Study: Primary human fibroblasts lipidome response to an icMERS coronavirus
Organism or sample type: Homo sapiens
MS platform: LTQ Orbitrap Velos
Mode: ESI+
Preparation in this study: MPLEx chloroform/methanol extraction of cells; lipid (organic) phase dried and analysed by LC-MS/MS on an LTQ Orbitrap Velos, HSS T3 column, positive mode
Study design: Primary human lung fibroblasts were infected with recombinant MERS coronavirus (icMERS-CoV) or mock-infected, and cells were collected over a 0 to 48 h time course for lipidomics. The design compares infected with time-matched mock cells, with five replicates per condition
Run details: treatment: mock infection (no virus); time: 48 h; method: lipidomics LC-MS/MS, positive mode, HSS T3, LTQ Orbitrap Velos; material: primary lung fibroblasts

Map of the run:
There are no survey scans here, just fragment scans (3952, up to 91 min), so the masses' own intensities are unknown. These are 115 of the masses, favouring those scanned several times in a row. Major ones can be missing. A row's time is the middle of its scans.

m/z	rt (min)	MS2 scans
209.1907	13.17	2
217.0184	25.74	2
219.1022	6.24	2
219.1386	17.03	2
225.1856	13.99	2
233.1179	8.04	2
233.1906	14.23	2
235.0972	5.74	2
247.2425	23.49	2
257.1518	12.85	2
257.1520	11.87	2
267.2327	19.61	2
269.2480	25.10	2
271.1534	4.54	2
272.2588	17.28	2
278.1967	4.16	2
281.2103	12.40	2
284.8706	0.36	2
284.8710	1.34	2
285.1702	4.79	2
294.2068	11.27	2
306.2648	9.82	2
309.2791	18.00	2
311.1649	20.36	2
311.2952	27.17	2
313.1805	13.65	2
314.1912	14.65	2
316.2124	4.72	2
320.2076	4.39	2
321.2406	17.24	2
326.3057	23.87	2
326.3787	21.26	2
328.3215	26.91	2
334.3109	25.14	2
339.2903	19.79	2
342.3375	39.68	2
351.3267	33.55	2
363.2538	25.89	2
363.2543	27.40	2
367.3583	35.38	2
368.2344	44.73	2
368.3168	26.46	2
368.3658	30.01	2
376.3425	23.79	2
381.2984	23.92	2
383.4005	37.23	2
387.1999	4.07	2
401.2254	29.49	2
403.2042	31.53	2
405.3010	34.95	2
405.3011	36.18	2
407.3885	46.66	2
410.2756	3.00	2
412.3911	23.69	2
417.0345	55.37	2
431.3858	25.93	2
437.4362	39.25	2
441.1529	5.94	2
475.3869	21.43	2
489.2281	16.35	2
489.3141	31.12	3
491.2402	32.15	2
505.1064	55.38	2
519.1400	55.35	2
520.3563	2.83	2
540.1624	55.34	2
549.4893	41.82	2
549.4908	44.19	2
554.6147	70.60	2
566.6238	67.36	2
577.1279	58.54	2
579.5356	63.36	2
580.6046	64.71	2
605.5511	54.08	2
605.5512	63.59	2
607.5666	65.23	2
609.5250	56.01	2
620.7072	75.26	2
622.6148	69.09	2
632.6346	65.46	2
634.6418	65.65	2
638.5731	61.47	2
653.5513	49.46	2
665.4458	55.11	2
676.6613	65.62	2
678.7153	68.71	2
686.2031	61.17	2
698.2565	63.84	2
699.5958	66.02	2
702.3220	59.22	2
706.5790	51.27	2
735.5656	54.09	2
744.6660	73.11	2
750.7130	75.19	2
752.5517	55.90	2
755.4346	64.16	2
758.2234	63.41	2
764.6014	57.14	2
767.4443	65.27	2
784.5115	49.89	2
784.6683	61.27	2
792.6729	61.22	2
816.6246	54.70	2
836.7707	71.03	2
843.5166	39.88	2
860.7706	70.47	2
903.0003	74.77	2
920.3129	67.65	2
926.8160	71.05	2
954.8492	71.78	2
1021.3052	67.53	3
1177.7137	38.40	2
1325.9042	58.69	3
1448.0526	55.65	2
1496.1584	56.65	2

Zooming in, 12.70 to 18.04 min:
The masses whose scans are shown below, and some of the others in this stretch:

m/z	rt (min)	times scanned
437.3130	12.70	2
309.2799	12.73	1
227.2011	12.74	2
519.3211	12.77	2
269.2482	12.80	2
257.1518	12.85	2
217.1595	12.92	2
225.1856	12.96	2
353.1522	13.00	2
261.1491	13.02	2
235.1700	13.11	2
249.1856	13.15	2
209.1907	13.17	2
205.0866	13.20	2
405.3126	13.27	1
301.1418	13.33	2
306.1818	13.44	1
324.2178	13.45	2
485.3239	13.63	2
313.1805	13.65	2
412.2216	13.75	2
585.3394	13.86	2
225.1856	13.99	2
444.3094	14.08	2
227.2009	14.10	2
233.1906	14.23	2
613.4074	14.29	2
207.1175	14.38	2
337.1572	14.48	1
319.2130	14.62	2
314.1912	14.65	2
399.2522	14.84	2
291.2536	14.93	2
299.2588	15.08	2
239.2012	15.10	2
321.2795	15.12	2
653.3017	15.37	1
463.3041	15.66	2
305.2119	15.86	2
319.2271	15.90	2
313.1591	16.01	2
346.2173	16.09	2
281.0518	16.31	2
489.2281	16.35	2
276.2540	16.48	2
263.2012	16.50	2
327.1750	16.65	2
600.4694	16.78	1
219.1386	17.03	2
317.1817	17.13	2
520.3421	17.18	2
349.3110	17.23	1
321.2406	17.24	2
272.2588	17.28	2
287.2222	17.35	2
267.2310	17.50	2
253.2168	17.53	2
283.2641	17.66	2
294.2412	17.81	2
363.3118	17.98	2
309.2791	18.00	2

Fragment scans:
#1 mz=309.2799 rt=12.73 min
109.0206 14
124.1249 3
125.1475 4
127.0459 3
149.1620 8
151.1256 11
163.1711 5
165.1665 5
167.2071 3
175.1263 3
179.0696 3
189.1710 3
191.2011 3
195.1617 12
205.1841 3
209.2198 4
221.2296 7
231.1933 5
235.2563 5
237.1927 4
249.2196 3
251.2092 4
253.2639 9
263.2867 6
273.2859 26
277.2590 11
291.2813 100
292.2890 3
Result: Ion formula probably C20H37O2+. This scan alone may not settle the call. Much of the strong signal is not assigned to this ion.

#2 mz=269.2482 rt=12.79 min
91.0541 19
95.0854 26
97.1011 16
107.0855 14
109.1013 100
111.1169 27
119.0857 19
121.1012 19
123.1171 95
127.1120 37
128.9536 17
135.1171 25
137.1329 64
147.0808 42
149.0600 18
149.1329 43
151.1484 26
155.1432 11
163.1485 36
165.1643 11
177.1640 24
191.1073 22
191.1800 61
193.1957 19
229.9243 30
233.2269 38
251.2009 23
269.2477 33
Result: Likely formula C17H32O2 ([M+H]+, ion C17H33O2+). Confidence 0.85.
Peak formulas, by exact mass:
- 91.0541 = C7H7+
- 95.0854 = C7H11+ loss of C10H22O2
- 97.1011 = C7H13+ loss of C10H20O2
- 107.0855 = C8H11+
- 109.1013 = C8H13+ loss of C9H20O2
- 111.1169 = C8H15+ loss of C9H18O2
- 119.0857 = C9H11+
- 121.1012 = C9H13+
- 123.1171 = C9H15+ loss of C8H18O2
- 127.1120 = C8H15O+ loss of C9H18O
- 135.1171 = C10H15+
- 137.1329 = C10H17+ loss of C7H16O2
- 151.1484 = C11H19+ loss of C6H14O2
- 155.1432 = C10H19O+ loss of C7H14O
- 165.1643 = C12H21+ loss of C5H12O2
- 191.1800 = C14H23+
- 193.1957 = C14H25+ loss of C3H8O2
- 233.2269 = C17H29+ loss of 2 H2O
- 269.2477 = precursor

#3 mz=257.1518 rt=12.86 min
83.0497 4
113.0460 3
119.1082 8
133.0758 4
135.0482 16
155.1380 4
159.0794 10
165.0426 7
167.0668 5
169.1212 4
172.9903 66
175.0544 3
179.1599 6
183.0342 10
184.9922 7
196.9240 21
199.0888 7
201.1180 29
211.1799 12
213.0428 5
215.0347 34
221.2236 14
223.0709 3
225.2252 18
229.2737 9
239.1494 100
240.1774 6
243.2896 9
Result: Composition C15H22NaO2+; not identified further. This ion alone may not settle the call. Much of the strong signal is not assigned to this ion.

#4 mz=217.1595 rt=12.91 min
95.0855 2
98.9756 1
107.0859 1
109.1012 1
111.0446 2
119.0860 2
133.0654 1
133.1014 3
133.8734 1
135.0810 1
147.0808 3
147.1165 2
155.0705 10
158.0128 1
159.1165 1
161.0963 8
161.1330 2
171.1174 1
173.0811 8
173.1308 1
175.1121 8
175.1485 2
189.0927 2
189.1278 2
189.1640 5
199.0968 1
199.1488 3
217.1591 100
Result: Composition C15H21O+; not identified further. Confidence 0.97.
Peak formulas, by exact mass:
- 95.0855 = C7H11+ loss of C8H10O
- 107.0859 = C8H11+ loss of C7H10O
- 109.1012 = C8H13+ loss of C7H8O
- 119.0860 = C9H11+ loss of C6H10O
- 133.0654 = C9H9O+ loss of C6H12
- 133.1014 = C10H13+ loss of C5H8O
- 135.0810 = C9H11O+ loss of C6H10
- 147.0808 = C10H11O+ loss of C5H10
- 147.1165 = C11H15+ loss of C4H6O
- 159.1165 = C12H15+ loss of C3H6O
- 161.0963 = C11H13O+ loss of C4H8
- 161.1330 = C12H17+ loss of C3H4O
- 171.1174 = C13H15+ loss of C2H6O
- 175.1121 = C12H15O+ loss of C3H6
- 175.1485 = C13H19+ loss of C2H2O
- 189.1278 = C13H17O+ loss of C2H4
- 189.1640 = C14H21+ loss of CO
- 199.1488 = C15H19+ loss of H2O
- 217.1591 = precursor

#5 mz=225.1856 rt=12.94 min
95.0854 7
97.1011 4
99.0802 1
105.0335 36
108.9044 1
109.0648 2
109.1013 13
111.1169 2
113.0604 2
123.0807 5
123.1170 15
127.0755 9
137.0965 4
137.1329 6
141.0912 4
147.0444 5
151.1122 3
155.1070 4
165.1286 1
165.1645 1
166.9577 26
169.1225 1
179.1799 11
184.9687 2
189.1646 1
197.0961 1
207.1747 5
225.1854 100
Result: Likely formula C14H24O2 ([M+H]+, ion C14H25O2+). Confidence 0.96.
Peak formulas, by exact mass:
- 95.0854 = C7H11+ loss of C7H14O2
- 97.1011 = C7H13+ loss of C7H12O2
- 109.0648 = C7H9O+ loss of C7H16O
- 109.1013 = C8H13+ loss of C6H12O2
- 111.1169 = C8H15+ loss of C6H10O2
- 113.0604 = C6H9O2+ loss of C8H16
- 123.0807 = C8H11O+ loss of C6H14O
- 123.1170 = C9H15+ loss of C5H10O2
- 127.0755 = C7H11O2+ loss of C7H14
- 137.0965 = C9H13O+ loss of C5H12O
- 137.1329 = C10H17+ loss of C4H8O2
- 141.0912 = C8H13O2+ loss of C6H12
- 151.1122 = C10H15O+ loss of C4H10O
- 155.1070 = C9H15O2+ loss of C5H10
- 179.1799 = C13H23+ loss of CH2O2
- 207.1747 = C14H23O+ loss of H2O
- 225.1854 = precursor

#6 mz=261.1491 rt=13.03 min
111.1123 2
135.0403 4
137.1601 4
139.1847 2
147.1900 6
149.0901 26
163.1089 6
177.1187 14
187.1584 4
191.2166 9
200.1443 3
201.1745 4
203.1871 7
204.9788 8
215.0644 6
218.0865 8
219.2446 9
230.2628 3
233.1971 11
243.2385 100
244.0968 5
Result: Composition C16H21O3+; not identified further. This scan alone may not settle the call. Much of the strong signal is not assigned to this ion.

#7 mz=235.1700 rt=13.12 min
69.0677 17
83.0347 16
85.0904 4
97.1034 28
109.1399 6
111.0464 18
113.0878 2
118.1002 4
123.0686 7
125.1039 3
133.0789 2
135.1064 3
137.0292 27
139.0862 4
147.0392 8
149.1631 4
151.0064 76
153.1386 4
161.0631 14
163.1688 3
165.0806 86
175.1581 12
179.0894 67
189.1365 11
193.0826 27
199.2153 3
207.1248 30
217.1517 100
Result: Composition C15H23O2+; not identified further. This scan alone may not settle the call. Much of the strong signal is not assigned to this ion.

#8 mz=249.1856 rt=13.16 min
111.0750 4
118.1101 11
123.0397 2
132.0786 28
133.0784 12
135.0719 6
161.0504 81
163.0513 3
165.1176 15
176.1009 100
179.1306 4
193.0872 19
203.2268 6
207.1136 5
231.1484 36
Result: Composition C16H25O2+; not identified further. This scan alone may not settle the call. Much of the strong signal is not assigned to this ion.

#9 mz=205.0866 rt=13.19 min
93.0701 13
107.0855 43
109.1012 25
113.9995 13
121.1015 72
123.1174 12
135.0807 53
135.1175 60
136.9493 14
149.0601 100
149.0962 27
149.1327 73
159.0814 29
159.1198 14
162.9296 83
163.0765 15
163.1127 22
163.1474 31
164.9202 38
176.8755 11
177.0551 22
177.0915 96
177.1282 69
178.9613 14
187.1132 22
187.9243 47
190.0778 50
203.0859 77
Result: Ion formula probably C12H13O3+. The call may need more than this one scan.

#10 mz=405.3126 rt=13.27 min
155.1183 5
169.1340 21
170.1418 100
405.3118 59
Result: Candidate ion formulas, none certain: C24H41N2O3+ 0.81. The first would be C24H40N2O3 as [M+H]+. Assuming C24H41N2O3+: peaks explained: 169.1340 C9H17N2O+, 155.1183 C8H15N2O+.

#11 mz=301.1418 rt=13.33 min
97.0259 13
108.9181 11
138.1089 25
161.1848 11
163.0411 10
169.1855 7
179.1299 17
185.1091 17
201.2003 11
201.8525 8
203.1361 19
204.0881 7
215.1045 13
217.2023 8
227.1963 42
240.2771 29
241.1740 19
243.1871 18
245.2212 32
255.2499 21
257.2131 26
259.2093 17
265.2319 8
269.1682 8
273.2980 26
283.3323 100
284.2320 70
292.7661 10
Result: Ion formula probably C16H22NaO4+. This scan alone may not settle the call. Much of the strong signal is not assigned to this ion.

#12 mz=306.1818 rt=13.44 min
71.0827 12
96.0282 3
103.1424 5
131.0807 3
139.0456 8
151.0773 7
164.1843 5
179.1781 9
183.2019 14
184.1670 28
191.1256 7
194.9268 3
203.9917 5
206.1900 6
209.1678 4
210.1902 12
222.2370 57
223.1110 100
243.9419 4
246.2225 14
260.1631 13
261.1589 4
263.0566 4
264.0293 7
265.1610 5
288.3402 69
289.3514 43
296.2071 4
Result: Ion formula probably C16H24N3O3+. This scan alone may not settle the call. Much of the strong signal is not assigned to this ion.

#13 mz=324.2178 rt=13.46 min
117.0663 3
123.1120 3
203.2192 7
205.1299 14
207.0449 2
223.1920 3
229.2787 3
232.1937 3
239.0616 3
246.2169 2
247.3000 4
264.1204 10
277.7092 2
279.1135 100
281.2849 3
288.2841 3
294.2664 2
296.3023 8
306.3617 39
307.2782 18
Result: Ion formula probably C18H30NO4+. This scan alone may not settle the call. Much of the strong signal is not assigned to this ion.

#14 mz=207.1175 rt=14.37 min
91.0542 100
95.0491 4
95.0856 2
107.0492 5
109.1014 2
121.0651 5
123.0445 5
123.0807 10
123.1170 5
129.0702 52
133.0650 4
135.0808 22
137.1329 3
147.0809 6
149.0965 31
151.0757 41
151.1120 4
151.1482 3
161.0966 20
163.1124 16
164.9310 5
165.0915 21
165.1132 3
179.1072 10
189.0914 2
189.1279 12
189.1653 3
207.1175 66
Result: Ion formula probably C16H15+.

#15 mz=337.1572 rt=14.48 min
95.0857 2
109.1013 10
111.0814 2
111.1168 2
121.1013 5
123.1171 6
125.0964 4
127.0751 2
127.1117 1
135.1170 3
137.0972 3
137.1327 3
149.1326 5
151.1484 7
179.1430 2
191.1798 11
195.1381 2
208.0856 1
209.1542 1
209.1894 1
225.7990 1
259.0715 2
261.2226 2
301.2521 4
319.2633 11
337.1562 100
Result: Small ions: 151.1484 C11H19+, 149.1326 C11H17+, 137.1327 C10H17+, 135.1170 C10H15+, 125.0964 C8H13O+, 123.1171 C9H15+, 121.1013 C9H13+, 111.1168 C8H15+, 109.1013 C8H13+, 95.0857 C7H11+.

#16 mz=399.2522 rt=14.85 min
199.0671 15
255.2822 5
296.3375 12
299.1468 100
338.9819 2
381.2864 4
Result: Composition C18H40O7P+; not identified further. This scan alone may not settle the call. Much of the strong signal is not assigned to this ion.

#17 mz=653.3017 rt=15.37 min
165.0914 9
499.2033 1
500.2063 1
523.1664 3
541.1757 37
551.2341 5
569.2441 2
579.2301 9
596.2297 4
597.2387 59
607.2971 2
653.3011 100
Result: Candidate ion formulas, none certain: C29H49O16+ 0.85; C34H45N4O7S+ 0.13. The first would be C29H48O16 as [M+H]+. Assuming C29H49O16+: peaks explained: 597.2387 C25H41O16+, 579.2301 C25H39O15+, 551.2341 C24H39O14+, 541.1757 C21H33O16+, 523.1664 C21H31O15+, 165.0914 C10H13O2+. Mass differences fit C4H8 to 597.2387.

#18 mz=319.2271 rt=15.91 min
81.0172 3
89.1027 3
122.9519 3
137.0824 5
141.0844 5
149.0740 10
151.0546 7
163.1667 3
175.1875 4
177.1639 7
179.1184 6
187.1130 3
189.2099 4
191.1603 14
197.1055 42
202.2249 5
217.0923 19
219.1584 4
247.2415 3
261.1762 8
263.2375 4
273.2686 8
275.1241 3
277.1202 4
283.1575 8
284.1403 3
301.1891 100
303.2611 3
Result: Ion formula probably C20H31O3+. Much of the strong signal is not assigned to this ion.

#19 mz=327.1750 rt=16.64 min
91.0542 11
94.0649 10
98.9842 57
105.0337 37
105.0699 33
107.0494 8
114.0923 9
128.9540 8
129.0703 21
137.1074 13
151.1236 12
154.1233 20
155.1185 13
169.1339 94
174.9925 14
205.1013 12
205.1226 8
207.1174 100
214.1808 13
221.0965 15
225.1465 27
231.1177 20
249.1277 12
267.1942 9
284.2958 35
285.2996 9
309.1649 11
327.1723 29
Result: Ion formula probably C24H23O+.

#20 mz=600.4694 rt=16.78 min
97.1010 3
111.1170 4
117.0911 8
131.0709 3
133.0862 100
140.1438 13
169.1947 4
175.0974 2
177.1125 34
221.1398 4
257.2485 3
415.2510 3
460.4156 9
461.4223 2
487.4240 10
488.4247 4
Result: [M+NH4]+ of C30H62O10; a weak lead is Polidocanol, CCCCCCCCCCCCOCCOCCOCCOCCOCCOCCOCCOCCOCCO or something close to it. Confidence 0.59. Likely class: Organooxygen compounds.
Peak formulas, by exact mass:
- 117.0911 = C6H13O2+
- 133.0862 = C6H13O3+
- 177.1125 = C8H17O4+

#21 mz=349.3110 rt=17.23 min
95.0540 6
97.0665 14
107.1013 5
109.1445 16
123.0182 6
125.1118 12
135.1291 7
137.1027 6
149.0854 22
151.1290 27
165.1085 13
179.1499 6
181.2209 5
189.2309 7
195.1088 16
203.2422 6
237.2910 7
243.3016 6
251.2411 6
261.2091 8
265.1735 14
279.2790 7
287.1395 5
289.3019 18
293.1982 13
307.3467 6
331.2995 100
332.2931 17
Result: Ion formula probably C23H41O2+. Much of the strong signal is not assigned to this ion.

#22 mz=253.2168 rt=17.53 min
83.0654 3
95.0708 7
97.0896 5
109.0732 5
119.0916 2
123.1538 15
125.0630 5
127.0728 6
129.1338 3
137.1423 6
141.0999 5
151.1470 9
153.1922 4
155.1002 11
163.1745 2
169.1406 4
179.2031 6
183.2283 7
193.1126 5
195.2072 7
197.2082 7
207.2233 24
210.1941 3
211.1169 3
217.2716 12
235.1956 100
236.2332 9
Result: Composition C16H29O2+; not identified further. This scan alone may not settle the call. Much of the strong signal is not assigned to this ion.

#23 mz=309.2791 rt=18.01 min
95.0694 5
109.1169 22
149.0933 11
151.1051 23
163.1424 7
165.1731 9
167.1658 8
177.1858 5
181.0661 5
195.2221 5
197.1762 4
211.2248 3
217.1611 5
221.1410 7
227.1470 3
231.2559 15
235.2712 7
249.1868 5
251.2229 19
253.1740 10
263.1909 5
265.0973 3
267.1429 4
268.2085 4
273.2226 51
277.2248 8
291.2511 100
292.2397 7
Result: Composition C20H37O2+; not identified further. This scan alone may not settle the call. Much of the strong signal is not assigned to this ion.

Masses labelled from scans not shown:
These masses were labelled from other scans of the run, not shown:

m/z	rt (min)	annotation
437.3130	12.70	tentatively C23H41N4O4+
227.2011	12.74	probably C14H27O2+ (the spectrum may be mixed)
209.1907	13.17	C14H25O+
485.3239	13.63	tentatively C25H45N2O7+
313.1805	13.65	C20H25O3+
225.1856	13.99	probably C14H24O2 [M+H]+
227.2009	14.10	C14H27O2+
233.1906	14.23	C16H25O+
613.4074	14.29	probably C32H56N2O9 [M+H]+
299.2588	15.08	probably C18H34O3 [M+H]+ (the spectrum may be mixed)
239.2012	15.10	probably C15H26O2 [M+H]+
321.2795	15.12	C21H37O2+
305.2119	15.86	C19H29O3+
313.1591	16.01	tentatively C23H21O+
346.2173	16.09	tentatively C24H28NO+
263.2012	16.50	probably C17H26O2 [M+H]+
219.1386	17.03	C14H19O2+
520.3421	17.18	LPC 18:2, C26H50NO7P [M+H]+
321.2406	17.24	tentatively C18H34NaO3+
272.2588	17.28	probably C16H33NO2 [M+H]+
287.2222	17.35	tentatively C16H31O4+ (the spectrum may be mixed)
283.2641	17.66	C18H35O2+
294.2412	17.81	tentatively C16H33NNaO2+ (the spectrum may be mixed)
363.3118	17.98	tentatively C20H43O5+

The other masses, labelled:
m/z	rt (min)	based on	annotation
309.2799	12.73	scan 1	tentatively C20H37O2+ (the spectrum may be mixed)
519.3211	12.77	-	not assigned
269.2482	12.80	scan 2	probably C17H32O2 [M+H]+
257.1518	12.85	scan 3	probably C15H22NaO2+ (the spectrum may be mixed)
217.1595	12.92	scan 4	C15H21O+
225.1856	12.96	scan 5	probably C14H24O2 [M+H]+
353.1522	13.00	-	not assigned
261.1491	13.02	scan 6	probably C16H21O3+ (the spectrum may be mixed)
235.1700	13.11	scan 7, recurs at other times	probably C15H23O2+ (the spectrum may be mixed) (perhaps background, or a peak's tail)
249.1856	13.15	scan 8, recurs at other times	probably C16H25O2+ (the spectrum may be mixed) (perhaps background, or a peak's tail)
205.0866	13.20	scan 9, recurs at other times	tentatively C12H13O3+ (perhaps background, or a peak's tail)
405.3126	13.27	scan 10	not assigned
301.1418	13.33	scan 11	tentatively C16H22NaO4+ (the spectrum may be mixed)
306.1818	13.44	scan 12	tentatively C16H24N3O3+ (the spectrum may be mixed)
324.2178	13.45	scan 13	tentatively C18H30NO4+ (the spectrum may be mixed)
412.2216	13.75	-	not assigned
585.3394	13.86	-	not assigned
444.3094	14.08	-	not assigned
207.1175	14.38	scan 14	tentatively C16H15+
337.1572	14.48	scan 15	not assigned
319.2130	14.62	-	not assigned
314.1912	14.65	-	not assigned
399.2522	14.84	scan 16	probably C18H40O7P+ (the spectrum may be mixed)
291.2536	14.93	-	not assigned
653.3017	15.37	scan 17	not assigned
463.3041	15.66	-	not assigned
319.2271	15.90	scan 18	tentatively C20H31O3+ (the spectrum may be mixed)
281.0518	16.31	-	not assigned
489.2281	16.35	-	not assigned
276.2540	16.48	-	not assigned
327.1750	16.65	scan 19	tentatively C24H23O+
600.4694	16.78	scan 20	tentatively Polidocanol or an isomer, C30H62O10 [M+NH4]+, usually a lab contaminant
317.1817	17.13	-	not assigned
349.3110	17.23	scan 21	tentatively C23H41O2+ (the spectrum may be mixed)
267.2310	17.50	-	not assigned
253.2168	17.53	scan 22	probably C16H29O2+ (the spectrum may be mixed)
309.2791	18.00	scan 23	probably C20H37O2+ (the spectrum may be mixed)